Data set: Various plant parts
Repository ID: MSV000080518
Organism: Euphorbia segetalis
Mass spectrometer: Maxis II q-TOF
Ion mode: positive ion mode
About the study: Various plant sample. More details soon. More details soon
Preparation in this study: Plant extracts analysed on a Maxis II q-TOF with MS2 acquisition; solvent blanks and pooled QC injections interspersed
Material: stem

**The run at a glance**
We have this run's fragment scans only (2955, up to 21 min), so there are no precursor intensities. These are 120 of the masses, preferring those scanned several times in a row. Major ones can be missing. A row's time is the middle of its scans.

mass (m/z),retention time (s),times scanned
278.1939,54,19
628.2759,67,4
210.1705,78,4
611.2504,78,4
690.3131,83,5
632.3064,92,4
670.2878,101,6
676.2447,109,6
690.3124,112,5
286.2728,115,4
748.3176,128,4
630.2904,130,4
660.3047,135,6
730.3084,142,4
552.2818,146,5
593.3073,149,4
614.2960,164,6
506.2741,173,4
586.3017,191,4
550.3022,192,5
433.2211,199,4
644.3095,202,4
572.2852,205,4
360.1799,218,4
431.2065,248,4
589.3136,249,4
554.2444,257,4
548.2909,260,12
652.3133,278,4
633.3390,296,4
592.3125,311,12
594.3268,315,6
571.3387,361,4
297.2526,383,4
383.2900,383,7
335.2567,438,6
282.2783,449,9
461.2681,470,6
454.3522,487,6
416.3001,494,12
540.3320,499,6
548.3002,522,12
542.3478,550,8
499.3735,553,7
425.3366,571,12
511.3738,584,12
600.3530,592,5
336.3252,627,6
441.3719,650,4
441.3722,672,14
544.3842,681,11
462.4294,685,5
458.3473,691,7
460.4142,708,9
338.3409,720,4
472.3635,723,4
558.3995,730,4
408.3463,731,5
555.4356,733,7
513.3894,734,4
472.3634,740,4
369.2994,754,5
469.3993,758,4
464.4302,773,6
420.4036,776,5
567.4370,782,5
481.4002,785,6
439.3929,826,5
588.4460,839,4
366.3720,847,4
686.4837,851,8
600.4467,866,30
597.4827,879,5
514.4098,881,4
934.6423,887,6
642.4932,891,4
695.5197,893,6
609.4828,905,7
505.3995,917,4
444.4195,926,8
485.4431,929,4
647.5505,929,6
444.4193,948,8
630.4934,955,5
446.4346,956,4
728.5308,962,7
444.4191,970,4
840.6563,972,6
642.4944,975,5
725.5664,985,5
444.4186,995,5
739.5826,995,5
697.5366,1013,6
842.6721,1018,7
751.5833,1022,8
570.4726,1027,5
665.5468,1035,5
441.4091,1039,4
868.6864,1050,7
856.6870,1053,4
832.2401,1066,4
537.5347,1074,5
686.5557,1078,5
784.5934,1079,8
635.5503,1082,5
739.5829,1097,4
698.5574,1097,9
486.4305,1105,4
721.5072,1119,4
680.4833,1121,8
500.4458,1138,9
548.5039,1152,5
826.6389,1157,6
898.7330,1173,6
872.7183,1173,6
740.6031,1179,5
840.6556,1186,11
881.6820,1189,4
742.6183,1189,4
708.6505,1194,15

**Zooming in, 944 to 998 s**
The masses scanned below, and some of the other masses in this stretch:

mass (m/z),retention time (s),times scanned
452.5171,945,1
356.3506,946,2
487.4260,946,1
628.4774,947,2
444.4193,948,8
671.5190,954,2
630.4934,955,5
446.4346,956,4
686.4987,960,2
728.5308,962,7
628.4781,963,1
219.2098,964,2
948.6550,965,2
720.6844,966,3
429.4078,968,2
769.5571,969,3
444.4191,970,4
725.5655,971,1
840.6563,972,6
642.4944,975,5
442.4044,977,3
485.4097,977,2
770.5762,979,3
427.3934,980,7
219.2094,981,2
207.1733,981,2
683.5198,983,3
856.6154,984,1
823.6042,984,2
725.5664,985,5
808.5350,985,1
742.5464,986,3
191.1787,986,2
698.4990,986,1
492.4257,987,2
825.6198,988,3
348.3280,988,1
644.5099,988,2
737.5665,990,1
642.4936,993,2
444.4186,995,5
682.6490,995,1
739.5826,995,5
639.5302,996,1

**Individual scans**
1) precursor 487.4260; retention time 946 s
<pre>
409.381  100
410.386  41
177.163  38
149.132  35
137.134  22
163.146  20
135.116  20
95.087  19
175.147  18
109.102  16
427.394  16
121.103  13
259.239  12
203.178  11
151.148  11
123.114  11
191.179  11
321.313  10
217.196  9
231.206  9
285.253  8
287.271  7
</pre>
Precursor loses C6H6 to 409.381. Tentative formulas, best first: C31H55N2O2+ 0.57. If right, neutral C31H54N2O2, [M+H]+. Under C31H55N2O2+: fragments: 427.394 C30H51O+, 321.313 C22H41O+, 285.253 C16H33N2O2+, 231.206 C12H27N2O2+, 217.196 C16H25+, 203.178 C15H23+, 191.179 C14H23+, 177.163 C13H21+, 175.147 C13H19+, 163.146 C12H19+, 151.148 C11H19+, 149.132 C11H17+, 137.134 C10H17+, 135.116 C10H15+, 121.103 C9H13+, 109.102 C8H13+, 95.087 C7H11+. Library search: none.

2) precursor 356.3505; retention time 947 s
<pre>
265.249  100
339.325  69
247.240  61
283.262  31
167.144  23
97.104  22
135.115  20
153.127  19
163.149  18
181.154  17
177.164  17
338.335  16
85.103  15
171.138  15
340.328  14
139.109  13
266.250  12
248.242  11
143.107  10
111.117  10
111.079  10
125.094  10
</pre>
Ion formula C22H46NO2+; adduct and structure open.

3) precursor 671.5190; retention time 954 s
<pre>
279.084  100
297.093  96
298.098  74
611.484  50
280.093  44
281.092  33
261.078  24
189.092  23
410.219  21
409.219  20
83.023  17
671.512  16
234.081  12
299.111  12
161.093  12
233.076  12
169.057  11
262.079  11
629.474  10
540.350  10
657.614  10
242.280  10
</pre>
Best ion formula, uncertain: C37H71N2O8+. This ion alone may not settle the call.
Peaks:
  83.023 = C3H3N2O+
  161.093 = C6H13N2O3+
  189.092 = C12H13O2+
  233.076 = C8H13N2O6+
  299.111 = C14H19O7+
  611.484 = C36H67O7+
  629.474 = C34H65N2O8+
  671.512 = C37H71N2O8+ precursor

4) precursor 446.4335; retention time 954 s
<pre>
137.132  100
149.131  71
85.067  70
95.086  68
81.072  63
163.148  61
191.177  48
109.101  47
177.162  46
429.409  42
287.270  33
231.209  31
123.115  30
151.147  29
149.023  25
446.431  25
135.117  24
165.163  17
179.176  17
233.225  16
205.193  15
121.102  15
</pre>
C30H56NO+; most likely C30H52O as [M+NH4]+. No structure assigned.
Peaks:
  95.086 = C7H11+
  109.101 = C8H13+
  121.102 = C9H13+
  123.115 = C9H15+
  135.117 = C10H15+
  137.132 = C10H17+
  149.131 = C11H17+
  151.147 = C11H19+
  163.148 = C12H19+
  165.163 = C12H21+
  177.162 = C13H21+
  191.177 = C14H23+
  205.193 = C15H25+
  231.209 = C17H27+
  233.225 = C17H29+
  287.270 = C21H35+
  429.409 = C30H53O+
  446.431 = C30H56NO+ precursor

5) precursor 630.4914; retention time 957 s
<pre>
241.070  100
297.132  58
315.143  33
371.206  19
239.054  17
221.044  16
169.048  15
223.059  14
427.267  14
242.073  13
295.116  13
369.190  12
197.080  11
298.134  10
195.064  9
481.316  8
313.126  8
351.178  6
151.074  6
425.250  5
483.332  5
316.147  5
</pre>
Best ion formula, uncertain: C35H68NO8+.
Peaks:
  151.074 = C9H11O2+
  169.048 = C8H9O4+
  195.064 = C10H11O4+
  197.080 = C10H13O4+
  221.044 = C11H9O5+
  223.059 = C11H11O5+
  239.054 = C11H11O6+
  241.070 = C11H13O6+
  295.116 = C15H19O6+
  297.132 = C15H21O6+
  313.126 = C15H21O7+
  315.143 = C15H23O7+

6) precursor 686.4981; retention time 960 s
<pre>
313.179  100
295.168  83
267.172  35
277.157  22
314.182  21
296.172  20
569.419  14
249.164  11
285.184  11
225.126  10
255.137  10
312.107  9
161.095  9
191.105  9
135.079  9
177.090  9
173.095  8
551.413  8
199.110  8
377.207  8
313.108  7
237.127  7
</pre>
C41H68NO7+; most likely C41H64O7 as [M+NH4]+. No structure assigned. Likely class: Prenol lipids.
Peaks:
  135.079 = C9H11O+
  161.095 = C11H13O+
  173.095 = C12H13O+
  177.090 = C11H13O2+
  191.105 = C12H15O2+
  199.110 = C14H15O+
  225.126 = C16H17O+
  237.127 = C17H17O+
  249.164 = C19H21+
  255.137 = C17H19O2+
  267.172 = C19H23O+
  277.157 = C20H21O+
  285.184 = C19H25O2+
  295.168 = C20H23O2+
  312.107 = C14H18NO7+
  313.108 = C18H17O5+
  313.179 = C20H25O3+
  377.207 = C25H29O3+
  551.413 = C36H55O4+
  569.419 = C36H57O5+

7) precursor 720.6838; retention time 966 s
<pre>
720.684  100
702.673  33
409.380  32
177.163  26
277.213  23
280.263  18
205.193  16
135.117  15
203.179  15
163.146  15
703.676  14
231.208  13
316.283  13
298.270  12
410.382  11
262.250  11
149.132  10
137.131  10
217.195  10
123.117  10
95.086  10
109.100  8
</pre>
C46H90NO4+ fits the precursor's mass; [M+H]+ of C46H89NO4. Structure not assigned.
Peaks:
  95.086 = C7H11+
  109.100 = C8H13+
  123.117 = C9H15+
  135.117 = C10H15+
  137.131 = C10H17+
  149.132 = C11H17+
  163.146 = C12H19+
  177.163 = C13H21+
  203.179 = C15H23+
  205.193 = C15H25+
  217.195 = C16H25+
  231.208 = C17H27+
  262.250 = C18H32N+
  277.213 = C18H29O2+
  280.263 = C18H34NO+
  298.270 = C18H36NO2+
  316.283 = C18H38NO3+
  702.673 = C46H88NO3+
  720.684 = C46H90NO4+ precursor

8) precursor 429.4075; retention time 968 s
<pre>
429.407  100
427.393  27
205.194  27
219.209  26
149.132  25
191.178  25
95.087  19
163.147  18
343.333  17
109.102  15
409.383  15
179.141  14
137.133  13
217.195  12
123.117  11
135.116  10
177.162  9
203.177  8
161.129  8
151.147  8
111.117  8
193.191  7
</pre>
C30H53O+; most likely C30H52O as [M+H]+. No structure assigned.
Ranked candidates for C30H52O [M+H]+:
  Diplopterol, CC(C)(O)C1CCC2(C)C1CCC1(C)C2CCC2C3(C)CCCC(C)(C)C3CCC21C 5%
  Epifriedelanol, CC1C(O)CCC2C1(C)CCC1C2(C)CCC2(C)C3CC(C)(C)CCC3(C)CCC12C 5%
  CC1CCC2(C)CCC3(C)C(CCC4C5(C)C(O)CCC(C)(C)C5CCC43C)C2C1C 4%
  moretan-29-ol, CC(CO)C1CCC2(C)C1CCC1(C)C2CCC2C3(C)CCCC(C)(C)C3CCC21C 4%
  Tetrahymanol, CC1(C)CCCC2(C)C1CCC1(C)C2CCC2C3(C)CCC(O)C(C)(C)C3CCC21C 3%
  none of these 79%
Peaks:
  95.087 = C7H11+
  109.102 = C8H13+
  111.117 = C8H15+
  123.117 = C9H15+
  135.116 = C10H15+
  137.133 = C10H17+
  149.132 = C11H17+
  151.147 = C11H19+
  163.147 = C12H19+
  177.162 = C13H21+
  179.141 = C12H19O+
  191.178 = C14H23+
  203.177 = C15H23+
  205.194 = C15H25+
  217.195 = C16H25+
  219.209 = C16H27+
  343.333 = C25H43+
  429.407 = C30H53O+ precursor

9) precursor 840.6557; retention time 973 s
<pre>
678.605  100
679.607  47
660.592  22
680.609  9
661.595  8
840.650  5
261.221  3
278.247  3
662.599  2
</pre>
Probably HexCer 42:3;O4, C48H89NO10, as [M+H]+.
Peaks:
  660.592 = C42H78NO4+
  678.605 = C42H80NO5+
  840.650 = C48H90NO10+ precursor

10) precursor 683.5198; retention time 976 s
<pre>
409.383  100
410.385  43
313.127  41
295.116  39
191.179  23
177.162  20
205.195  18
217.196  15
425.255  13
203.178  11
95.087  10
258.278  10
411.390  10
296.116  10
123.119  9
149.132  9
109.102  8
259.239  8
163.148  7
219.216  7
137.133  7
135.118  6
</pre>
Best ion formula, uncertain: C38H71N2O8+. This ion alone may not settle the call.
Peaks:
  95.087 = C7H11+
  109.102 = C8H13+
  135.118 = C10H15+
  137.133 = C10H17+
  149.132 = C11H17+
  163.148 = C12H19+
  177.162 = C13H21+
  191.179 = C14H23+
  203.178 = C15H23+
  205.195 = C15H25+
  217.196 = C16H25+
  258.278 = C16H36NO+
  313.127 = C15H21O7+
  409.383 = C25H49N2O2+
  425.255 = C23H37O7+

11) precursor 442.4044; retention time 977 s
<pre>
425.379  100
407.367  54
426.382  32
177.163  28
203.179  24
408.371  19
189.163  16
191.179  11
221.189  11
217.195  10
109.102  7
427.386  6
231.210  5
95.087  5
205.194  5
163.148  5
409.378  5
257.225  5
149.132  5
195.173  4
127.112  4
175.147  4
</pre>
Best ion formula, uncertain: C30H52NO+. This ion alone may not settle the call.
Peaks:
  95.087 = C7H11+
  109.102 = C8H13+
  149.132 = C11H17+
  163.148 = C12H19+
  177.163 = C13H21+
  189.163 = C14H21+
  191.179 = C14H23+
  195.173 = C13H23O+
  203.179 = C15H23+
  205.194 = C15H25+
  217.195 = C16H25+
  221.189 = C15H25O+
  231.210 = C17H27+
  257.225 = C19H29+
  407.367 = C30H47+
  425.379 = C30H49O+

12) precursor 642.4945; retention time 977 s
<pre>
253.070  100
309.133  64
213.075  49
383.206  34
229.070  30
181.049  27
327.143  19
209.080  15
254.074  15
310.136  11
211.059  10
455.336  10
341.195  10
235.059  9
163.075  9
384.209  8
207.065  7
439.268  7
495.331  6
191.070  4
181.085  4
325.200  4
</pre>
C36H68NO8+; most likely C36H64O8 as [M+NH4]+. No structure assigned.
Peaks:
  163.075 = C10H11O2+
  181.049 = C9H9O4+
  181.085 = C10H13O3+
  191.070 = C11H11O3+
  207.065 = C11H11O4+
  209.080 = C11H13O4+
  211.059 = C10H11O5+
  213.075 = C10H13O5+
  229.070 = C10H13O6+
  235.059 = C12H11O5+
  253.070 = C12H13O6+
  309.133 = C16H21O6+
  325.200 = C18H29O5+
  327.143 = C16H23O7+
  341.195 = C18H29O6+
  455.336 = C26H47O6+

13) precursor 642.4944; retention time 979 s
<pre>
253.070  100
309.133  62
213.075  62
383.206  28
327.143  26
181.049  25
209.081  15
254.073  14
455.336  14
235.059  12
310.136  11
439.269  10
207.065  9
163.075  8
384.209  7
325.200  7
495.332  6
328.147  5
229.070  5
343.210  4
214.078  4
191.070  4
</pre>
C36H68NO8+; most likely C36H64O8 as [M+NH4]+. No structure assigned.
Peaks:
  163.075 = C10H11O2+
  181.049 = C9H9O4+
  207.065 = C11H11O4+
  209.081 = C11H13O4+
  213.075 = C10H13O5+
  229.070 = C10H13O6+
  235.059 = C12H11O5+
  253.070 = C12H13O6+
  309.133 = C16H21O6+
  325.200 = C18H29O5+
  327.143 = C16H23O7+
  343.210 = C18H31O6+
  455.336 = C26H47O6+

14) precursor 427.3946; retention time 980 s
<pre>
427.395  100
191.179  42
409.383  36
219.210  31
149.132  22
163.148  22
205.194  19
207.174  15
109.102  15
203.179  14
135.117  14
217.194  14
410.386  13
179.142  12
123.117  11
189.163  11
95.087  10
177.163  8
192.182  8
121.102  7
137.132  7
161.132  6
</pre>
C30H51O+; most likely C30H50O as [M+H]+. No structure assigned. This scan alone may not settle the call.
Peaks:
  95.087 = C7H11+
  109.102 = C8H13+
  121.102 = C9H13+
  123.117 = C9H15+
  135.117 = C10H15+
  137.132 = C10H17+
  149.132 = C11H17+
  161.132 = C12H17+
  163.148 = C12H19+
  177.163 = C13H21+
  179.142 = C12H19O+
  189.163 = C14H21+
  191.179 = C14H23+
  203.179 = C15H23+
  205.194 = C15H25+
  207.174 = C14H23O+
  217.194 = C16H25+
  219.210 = C16H27+
  409.383 = C30H49+
  427.395 = C30H51O+ precursor

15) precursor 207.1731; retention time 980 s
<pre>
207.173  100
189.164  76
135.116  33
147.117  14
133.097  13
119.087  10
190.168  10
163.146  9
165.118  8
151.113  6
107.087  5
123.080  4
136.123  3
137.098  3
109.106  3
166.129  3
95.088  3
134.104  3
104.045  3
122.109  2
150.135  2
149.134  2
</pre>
Ion formula C14H23O+; adduct and structure open.
Peaks:
  107.087 = C8H11+
  119.087 = C9H11+
  123.080 = C8H11O+
  135.116 = C10H15+
  147.117 = C11H15+
  151.113 = C10H15O+
  189.164 = C14H21+
  207.173 = C14H23O+ precursor

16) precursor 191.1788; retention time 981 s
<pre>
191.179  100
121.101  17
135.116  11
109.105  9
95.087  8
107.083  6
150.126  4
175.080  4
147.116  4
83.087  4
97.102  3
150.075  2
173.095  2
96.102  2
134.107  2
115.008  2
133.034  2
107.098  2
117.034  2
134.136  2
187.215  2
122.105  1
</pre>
Ion formula C14H23+; adduct and structure open.

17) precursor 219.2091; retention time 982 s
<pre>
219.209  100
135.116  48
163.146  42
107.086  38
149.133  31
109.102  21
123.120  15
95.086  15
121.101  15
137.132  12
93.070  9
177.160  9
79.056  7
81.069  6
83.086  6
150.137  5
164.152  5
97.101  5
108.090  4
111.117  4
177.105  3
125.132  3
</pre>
Ion formula C16H27+; adduct and structure open.
Peaks:
  81.069 = C6H9+
  83.086 = C6H11+
  93.070 = C7H9+
  95.086 = C7H11+
  97.101 = C7H13+
  107.086 = C8H11+
  109.102 = C8H13+
  111.117 = C8H15+
  121.101 = C9H13+
  125.132 = C9H17+
  135.116 = C10H15+
  137.132 = C10H17+
  149.133 = C11H17+
  163.146 = C12H19+
  219.209 = C16H27+ precursor

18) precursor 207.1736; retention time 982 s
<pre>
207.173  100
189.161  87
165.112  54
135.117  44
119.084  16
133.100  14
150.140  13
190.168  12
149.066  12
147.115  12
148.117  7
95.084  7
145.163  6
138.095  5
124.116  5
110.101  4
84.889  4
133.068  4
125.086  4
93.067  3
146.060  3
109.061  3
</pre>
C14H23O+; most likely C14H22O as [M+H]+. No structure assigned.
Peaks:
  95.084 = C7H11+
  119.084 = C9H11+
  133.100 = C10H13+
  135.117 = C10H15+
  189.161 = C14H21+
  207.173 = C14H23O+ precursor

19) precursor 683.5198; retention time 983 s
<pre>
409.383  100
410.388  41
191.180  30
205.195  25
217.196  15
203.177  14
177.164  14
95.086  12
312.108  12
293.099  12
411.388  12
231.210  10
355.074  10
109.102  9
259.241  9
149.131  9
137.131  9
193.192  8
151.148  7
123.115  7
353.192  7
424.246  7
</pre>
Fragments with one fitting formula: 109.102 C8H13+, 95.086 C7H11+. Tentative formulas, best first: C38H71N2O8+ 0.09. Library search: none.

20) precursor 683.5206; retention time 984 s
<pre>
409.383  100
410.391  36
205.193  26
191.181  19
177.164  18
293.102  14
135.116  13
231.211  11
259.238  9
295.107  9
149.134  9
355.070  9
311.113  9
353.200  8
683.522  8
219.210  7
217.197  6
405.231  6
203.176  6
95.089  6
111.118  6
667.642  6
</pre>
Fragments with one fitting formula: 149.134 C11H17+, 111.118 C8H15+. Formula: undetermined. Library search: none.

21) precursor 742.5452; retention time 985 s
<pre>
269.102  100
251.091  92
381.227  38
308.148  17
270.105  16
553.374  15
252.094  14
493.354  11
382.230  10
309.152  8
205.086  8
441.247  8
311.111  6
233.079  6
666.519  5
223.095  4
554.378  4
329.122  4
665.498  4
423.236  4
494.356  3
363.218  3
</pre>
Best ion formula, uncertain: C41H77NO8P+. This scan alone may not settle the call.

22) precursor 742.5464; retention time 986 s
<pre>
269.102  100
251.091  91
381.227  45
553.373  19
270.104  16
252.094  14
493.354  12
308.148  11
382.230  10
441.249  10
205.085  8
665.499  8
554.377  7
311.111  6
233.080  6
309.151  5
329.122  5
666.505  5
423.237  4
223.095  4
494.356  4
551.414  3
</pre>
Best ion formula, uncertain: C41H77NO8P+. This scan alone may not settle the call.

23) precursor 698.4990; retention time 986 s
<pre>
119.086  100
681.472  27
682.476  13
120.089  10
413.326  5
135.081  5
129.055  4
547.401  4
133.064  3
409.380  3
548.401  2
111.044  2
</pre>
C42H68NO7+; most likely C42H64O7 as [M+NH4]+. No structure assigned.
Ranked candidates for C42H64O7 [M+NH4]+:
  CCCCCCCCCCCCCCCCCC(=O)OCC(O)C1OC(c2ccc(C)c(C)c2)OC2COC(c3ccc(C)c(C)c3)OC21 17%
  none of these 83%
Peaks:
  119.086 = C9H11+
  129.055 = C6H9O3+
  135.081 = C9H11O+
  413.326 = C24H45O5+
  547.401 = C33H55O6+
  681.472 = C42H65O7+

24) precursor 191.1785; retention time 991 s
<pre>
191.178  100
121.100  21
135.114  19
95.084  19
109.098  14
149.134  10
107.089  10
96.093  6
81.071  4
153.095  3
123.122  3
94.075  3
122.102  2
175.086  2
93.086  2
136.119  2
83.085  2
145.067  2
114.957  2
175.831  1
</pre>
Ion formula C14H23+; adduct and structure open. This scan alone may not settle the call.
Peaks:
  81.071 = C6H9+
  83.085 = C6H11+
  95.084 = C7H11+
  121.100 = C9H13+
  149.134 = C11H17+
  191.178 = C14H23+ precursor

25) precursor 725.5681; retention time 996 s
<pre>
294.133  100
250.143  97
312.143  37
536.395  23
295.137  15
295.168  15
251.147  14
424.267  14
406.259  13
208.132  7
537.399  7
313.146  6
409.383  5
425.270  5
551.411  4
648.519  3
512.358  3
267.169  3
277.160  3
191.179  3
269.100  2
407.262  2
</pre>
Tentative formulas, best first: C41H77N2O8+ 0.09. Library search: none.

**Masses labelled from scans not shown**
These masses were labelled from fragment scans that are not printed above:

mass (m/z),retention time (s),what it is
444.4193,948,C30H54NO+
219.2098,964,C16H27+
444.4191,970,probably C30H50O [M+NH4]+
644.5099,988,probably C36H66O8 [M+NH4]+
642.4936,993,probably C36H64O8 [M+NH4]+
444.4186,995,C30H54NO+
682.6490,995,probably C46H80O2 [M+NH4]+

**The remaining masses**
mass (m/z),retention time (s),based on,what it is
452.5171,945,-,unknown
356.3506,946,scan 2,probably C22H46NO2+
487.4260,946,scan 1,unknown
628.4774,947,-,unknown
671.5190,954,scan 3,tentatively C37H71N2O8+
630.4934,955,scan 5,tentatively C35H68NO8+
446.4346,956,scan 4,probably C30H52O [M+NH4]+
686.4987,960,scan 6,probably C41H64O7 [M+NH4]+
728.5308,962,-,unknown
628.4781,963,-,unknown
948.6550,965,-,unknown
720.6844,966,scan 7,probably C46H89NO4 [M+H]+
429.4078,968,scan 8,probably C30H52O [M+H]+
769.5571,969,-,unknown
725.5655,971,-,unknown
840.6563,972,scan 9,"likely HexCer 42:3;O4, C48H89NO10 [M+H]+"
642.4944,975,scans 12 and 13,probably C36H64O8 [M+NH4]+
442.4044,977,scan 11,tentatively C30H52NO+
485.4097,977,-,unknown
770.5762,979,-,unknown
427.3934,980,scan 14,probably C30H50O [M+H]+
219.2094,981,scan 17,C16H27+
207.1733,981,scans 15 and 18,probably C14H22O [M+H]+
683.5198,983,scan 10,tentatively C38H71N2O8+
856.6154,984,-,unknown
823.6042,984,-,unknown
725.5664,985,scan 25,unknown
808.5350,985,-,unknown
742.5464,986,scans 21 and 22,tentatively C41H77NO8P+
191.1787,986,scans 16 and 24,probably C14H23+
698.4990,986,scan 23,probably C42H64O7 [M+NH4]+
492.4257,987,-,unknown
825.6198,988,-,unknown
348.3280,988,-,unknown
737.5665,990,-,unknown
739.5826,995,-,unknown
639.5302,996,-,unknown